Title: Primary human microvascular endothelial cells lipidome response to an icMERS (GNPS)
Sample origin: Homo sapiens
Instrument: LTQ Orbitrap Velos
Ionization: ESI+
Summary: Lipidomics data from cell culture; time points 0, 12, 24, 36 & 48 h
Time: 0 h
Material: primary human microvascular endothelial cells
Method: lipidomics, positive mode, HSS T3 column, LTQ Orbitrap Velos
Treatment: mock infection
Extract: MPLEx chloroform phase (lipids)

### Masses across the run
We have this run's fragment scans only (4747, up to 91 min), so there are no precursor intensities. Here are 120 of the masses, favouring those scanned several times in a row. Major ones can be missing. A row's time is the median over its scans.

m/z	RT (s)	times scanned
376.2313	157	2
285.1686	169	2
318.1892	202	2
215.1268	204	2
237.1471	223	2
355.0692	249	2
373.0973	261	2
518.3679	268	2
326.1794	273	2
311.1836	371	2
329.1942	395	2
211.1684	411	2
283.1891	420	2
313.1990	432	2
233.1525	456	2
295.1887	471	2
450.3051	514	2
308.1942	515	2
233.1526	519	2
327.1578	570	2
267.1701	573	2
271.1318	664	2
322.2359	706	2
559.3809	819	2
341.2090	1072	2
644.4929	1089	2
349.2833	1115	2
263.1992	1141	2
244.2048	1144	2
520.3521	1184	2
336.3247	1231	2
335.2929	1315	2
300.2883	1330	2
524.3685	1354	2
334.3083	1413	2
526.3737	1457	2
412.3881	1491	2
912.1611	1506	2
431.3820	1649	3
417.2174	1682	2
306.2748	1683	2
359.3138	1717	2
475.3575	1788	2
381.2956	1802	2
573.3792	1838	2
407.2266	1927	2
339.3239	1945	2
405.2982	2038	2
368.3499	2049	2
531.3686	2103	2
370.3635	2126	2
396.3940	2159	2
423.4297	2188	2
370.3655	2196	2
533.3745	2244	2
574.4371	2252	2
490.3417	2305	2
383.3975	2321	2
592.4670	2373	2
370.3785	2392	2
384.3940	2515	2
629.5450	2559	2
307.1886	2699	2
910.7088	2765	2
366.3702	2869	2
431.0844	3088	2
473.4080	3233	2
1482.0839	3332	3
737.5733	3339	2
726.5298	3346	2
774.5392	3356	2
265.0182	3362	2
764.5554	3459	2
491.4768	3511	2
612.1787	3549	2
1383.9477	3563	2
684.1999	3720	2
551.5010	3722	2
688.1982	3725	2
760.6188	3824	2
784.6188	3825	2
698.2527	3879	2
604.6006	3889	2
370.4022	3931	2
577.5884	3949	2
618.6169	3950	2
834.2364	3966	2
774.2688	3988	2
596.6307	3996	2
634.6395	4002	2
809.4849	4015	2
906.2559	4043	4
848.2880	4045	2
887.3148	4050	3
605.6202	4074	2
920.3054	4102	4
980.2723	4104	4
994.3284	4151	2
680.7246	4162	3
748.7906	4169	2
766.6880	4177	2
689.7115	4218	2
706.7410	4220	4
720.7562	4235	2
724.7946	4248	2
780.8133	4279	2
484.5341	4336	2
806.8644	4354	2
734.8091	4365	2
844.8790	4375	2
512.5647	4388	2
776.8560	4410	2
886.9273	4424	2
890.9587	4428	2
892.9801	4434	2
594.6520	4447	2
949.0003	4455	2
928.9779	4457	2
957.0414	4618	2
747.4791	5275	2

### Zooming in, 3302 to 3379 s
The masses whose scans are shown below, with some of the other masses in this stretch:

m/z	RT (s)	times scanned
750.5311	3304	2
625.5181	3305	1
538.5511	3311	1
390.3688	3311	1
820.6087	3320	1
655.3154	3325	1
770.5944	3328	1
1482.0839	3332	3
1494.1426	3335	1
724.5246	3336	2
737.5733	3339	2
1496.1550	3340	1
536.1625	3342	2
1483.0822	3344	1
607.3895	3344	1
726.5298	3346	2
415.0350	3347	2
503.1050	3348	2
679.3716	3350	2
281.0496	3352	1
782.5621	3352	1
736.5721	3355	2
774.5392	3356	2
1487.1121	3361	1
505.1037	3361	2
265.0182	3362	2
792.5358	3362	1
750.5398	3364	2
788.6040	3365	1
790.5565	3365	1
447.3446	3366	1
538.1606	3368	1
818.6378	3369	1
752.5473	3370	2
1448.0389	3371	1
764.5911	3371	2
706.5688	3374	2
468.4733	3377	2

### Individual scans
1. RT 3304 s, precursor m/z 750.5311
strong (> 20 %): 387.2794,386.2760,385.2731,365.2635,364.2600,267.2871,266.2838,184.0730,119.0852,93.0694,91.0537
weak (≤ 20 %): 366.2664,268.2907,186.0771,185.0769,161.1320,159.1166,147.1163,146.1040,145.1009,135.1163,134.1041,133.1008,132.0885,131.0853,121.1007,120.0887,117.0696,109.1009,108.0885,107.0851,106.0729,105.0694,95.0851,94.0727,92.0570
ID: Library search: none. Formula: undetermined. Low-mass fragments fit 161.1320 C12H17+, 159.1166 C12H15+, 147.1163 C11H15+, 145.1009 C11H13+, 135.1163 C10H15+, 133.1008 C10H13+, 131.0853 C10H11+, 121.1007 C9H13+, 119.0852 C9H11+, 117.0696 C9H9+, 109.1009 C8H13+, 107.0851 C8H11+, 105.0694 C8H9+, 95.0851 C7H11+, 93.0694 C7H9+, 91.0537 C7H7+.

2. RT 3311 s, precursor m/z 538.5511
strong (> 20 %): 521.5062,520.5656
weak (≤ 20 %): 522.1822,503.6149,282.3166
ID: Reads as inorganic or metal-containing ion. Estimated probability 0.65.

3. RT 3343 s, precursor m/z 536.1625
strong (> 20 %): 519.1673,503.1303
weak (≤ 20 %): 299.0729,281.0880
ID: Reads as siloxane background ion. A better scan would help confirm this. Estimated probability 0.93.

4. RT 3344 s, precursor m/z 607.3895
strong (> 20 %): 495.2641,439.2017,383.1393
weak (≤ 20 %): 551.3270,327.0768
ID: C38H56O4P+; most likely C38H55O4P as [M+H]+. No structure assigned. Estimated probability 0.87. Likely class: Organic phosphoric acids and derivatives.
Peaks: 495.2641 = C30H40O4P+ | 439.2017 = C26H32O4P+ | 383.1393 = C22H24O4P+ | 327.0768 = C18H16O4P+
Candidates for C38H55O4P [M+H]+, with the chance of each: CC(C)(C)c1ccc(OP(=O)(Oc2ccc(C(C)(C)C)cc2C(C)(C)C)Oc2ccc(C(C)(C)C)cc2C(C)(C)C)cc1 (in silico): 0.16 | (2-tert-butylphenyl) bis(2,4-ditert-butylphenyl) phosphate, CC(C)(C)c1ccc(OP(=O)(Oc2ccccc2C(C)(C)C)Oc2ccc(C(C)(C)C)cc2C(C)(C)C)c(C(C)(C)C)c1: 0.04 | something else: 0.80

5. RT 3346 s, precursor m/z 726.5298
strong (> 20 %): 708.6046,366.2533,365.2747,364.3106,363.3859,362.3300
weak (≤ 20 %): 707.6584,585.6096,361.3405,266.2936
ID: Tentative composition C41H75NO7P+. What was isolated is the M+2 isotope of that ion. Estimated probability 0.54.

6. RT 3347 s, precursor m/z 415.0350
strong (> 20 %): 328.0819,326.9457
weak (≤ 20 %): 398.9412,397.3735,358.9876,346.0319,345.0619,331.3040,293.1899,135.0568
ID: Reads as inorganic or metal-containing ion. A better scan would help confirm this. Estimated probability 0.78.

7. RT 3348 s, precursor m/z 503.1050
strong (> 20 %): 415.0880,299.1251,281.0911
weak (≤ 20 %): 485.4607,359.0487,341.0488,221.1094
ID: Reads as siloxane background ion. A better scan would help confirm this. Estimated probability 0.93.

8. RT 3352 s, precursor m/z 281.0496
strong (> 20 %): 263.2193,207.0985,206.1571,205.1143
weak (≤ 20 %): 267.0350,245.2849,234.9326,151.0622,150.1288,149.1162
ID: Tentative composition C13H14ClN2OS+. A better scan would help confirm this.

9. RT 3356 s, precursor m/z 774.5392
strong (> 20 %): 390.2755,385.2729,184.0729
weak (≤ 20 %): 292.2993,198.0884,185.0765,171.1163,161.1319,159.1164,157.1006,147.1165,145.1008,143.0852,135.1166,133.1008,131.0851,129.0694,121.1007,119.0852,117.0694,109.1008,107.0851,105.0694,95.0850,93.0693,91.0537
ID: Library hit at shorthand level: PE O-40:8 | C45H76NO7P | [M+H]+. Compound class: ether phosphatidylethanolamine.
Peaks: 390.2755 = C20H41NO4P+ | 385.2729 = C25H37O3+ | 292.2993 = C20H38N+ | 198.0884 = C6H17NO4P+ | 184.0729 = C5H15NO4P+ | 171.1163 = C13H15+ | 161.1319 = C12H17+ | 159.1164 = C12H15+ | 157.1006 = C12H13+ | 147.1165 = C11H15+ | 145.1008 = C11H13+ | 135.1166 = C10H15+ | 133.1008 = C10H13+ | 131.0851 = C10H11+ | 121.1007 = C9H13+ | 119.0852 = C9H11+ | 117.0694 = C9H9+ | 109.1008 = C8H13+ | 107.0851 = C8H11+ | 105.0694 = C8H9+ | 95.0850 = C7H11+ | 93.0693 = C7H9+ | 91.0537 = C7H7+

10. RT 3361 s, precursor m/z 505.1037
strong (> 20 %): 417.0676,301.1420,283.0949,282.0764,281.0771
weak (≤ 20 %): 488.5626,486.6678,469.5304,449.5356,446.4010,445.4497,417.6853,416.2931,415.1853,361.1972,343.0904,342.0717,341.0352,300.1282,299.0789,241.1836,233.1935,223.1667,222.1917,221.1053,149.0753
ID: Reads as siloxane background ion. A better scan would help confirm this. Estimated probability 0.93.

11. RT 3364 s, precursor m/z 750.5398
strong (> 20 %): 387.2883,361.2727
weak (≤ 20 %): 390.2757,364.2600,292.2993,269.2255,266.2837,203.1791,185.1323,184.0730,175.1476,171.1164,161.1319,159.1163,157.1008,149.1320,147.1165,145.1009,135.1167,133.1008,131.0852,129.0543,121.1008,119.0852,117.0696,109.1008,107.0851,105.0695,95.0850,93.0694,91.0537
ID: The ion is C43H77NO7P+. Estimated probability 1.00.
Peaks: 390.2757 = C20H41NO4P+ | 387.2883 = C25H39O3+ | 364.2600 = C18H39NO4P+ | 361.2727 = C23H37O3+ | 292.2993 = C20H38N+ | 266.2837 = C18H36N+ | 203.1791 = C15H23+ | 147.1165 = C11H15+ | 145.1009 = C11H13+ | 135.1167 = C10H15+ | 133.1008 = C10H13+ | 131.0852 = C10H11+ | 129.0543 = C6H9O3+ | 121.1008 = C9H13+ | 119.0852 = C9H11+ | 117.0696 = C9H9+ | 109.1008 = C8H13+ | 107.0851 = C8H11+ | 105.0695 = C8H9+ | 95.0850 = C7H11+ | 93.0694 = C7H9+ | 91.0537 = C7H7+

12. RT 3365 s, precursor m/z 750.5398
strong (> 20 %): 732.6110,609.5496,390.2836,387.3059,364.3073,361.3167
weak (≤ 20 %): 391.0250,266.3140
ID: Tentative composition C43H77NO7P+.

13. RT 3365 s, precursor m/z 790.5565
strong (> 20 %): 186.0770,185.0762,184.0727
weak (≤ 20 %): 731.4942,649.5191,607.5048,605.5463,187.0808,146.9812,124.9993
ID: C42H81NO10P+; most likely C42H80NO10P as [M+H]+. No structure assigned. Estimated probability 0.87. Likely class: Glycerophospholipids. A better scan would help confirm this.
Peaks: 605.5463 = C39H73O4+ | 184.0727 = C5H15NO4P+ | 124.9993 = C2H6O4P+

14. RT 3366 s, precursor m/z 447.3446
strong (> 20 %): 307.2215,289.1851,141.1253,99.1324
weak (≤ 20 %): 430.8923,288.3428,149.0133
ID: Tentative composition C28H47O4+. Much of the strong signal is not assigned to this ion.

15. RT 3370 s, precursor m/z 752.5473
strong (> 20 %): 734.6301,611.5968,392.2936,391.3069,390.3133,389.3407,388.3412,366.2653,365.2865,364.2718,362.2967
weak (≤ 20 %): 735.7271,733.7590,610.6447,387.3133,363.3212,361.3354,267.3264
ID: Tentative composition C43H77NO7P+. What was isolated is the M+2 isotope of that ion. Estimated probability 0.51.

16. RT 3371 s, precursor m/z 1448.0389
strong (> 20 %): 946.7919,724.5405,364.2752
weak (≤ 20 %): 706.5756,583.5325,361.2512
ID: Tentative composition C82H149N2O14P2+. This ion alone may not settle the call. Much of the strong signal is not assigned to this ion.

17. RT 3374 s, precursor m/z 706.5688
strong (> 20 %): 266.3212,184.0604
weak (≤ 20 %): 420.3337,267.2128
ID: Tentatively the lipid PC O-31:0 (C39H80NO7P, [M+H]+). A better scan would help confirm this. Estimated probability 0.67.
Peaks: 184.0604 = C8H10NO4+

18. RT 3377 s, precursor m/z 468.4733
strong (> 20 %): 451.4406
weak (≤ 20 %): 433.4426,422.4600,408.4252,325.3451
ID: Tentative composition C30H62NO2+. A better scan would help confirm this.

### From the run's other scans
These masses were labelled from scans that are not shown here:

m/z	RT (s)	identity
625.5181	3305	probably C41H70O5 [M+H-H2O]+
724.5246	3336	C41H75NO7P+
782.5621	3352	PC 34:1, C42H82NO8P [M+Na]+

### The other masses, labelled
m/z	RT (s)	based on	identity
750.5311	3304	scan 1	not assigned
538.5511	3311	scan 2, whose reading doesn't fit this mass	not assigned
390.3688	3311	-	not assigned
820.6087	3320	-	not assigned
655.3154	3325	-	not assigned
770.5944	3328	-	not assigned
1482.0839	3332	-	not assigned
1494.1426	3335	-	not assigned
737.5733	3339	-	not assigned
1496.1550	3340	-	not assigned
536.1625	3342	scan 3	probably a siloxane background ion
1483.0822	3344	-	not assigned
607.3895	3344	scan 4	probably C38H55O4P [M+H]+
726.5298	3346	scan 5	perhaps an isotope peak of C41H75NO7P+
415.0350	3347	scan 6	probably an inorganic or metal-containing ion
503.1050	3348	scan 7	probably a siloxane background ion
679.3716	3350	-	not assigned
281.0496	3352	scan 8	tentatively C13H14ClN2OS+
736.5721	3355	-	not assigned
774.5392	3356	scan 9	putatively PE O-40:8, C45H76NO7P [M+H]+
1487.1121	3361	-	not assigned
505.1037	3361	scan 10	probably a siloxane background ion
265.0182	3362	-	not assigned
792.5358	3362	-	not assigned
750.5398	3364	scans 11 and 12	C43H77NO7P+
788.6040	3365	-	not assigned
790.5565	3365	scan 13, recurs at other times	probably C42H80NO10P [M+H]+ (perhaps background, or a peak's tail)
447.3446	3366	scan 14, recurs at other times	tentatively C28H47O4+ (the spectrum may be mixed) (perhaps background, or a peak's tail)
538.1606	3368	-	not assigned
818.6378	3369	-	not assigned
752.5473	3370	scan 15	perhaps an isotope peak of C43H77NO7P+
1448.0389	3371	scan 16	tentatively C82H149N2O14P2+ (the spectrum may be mixed)
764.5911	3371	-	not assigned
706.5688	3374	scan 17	tentatively PC O-31:0, C39H80NO7P [M+H]+
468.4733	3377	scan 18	tentatively C30H62NO2+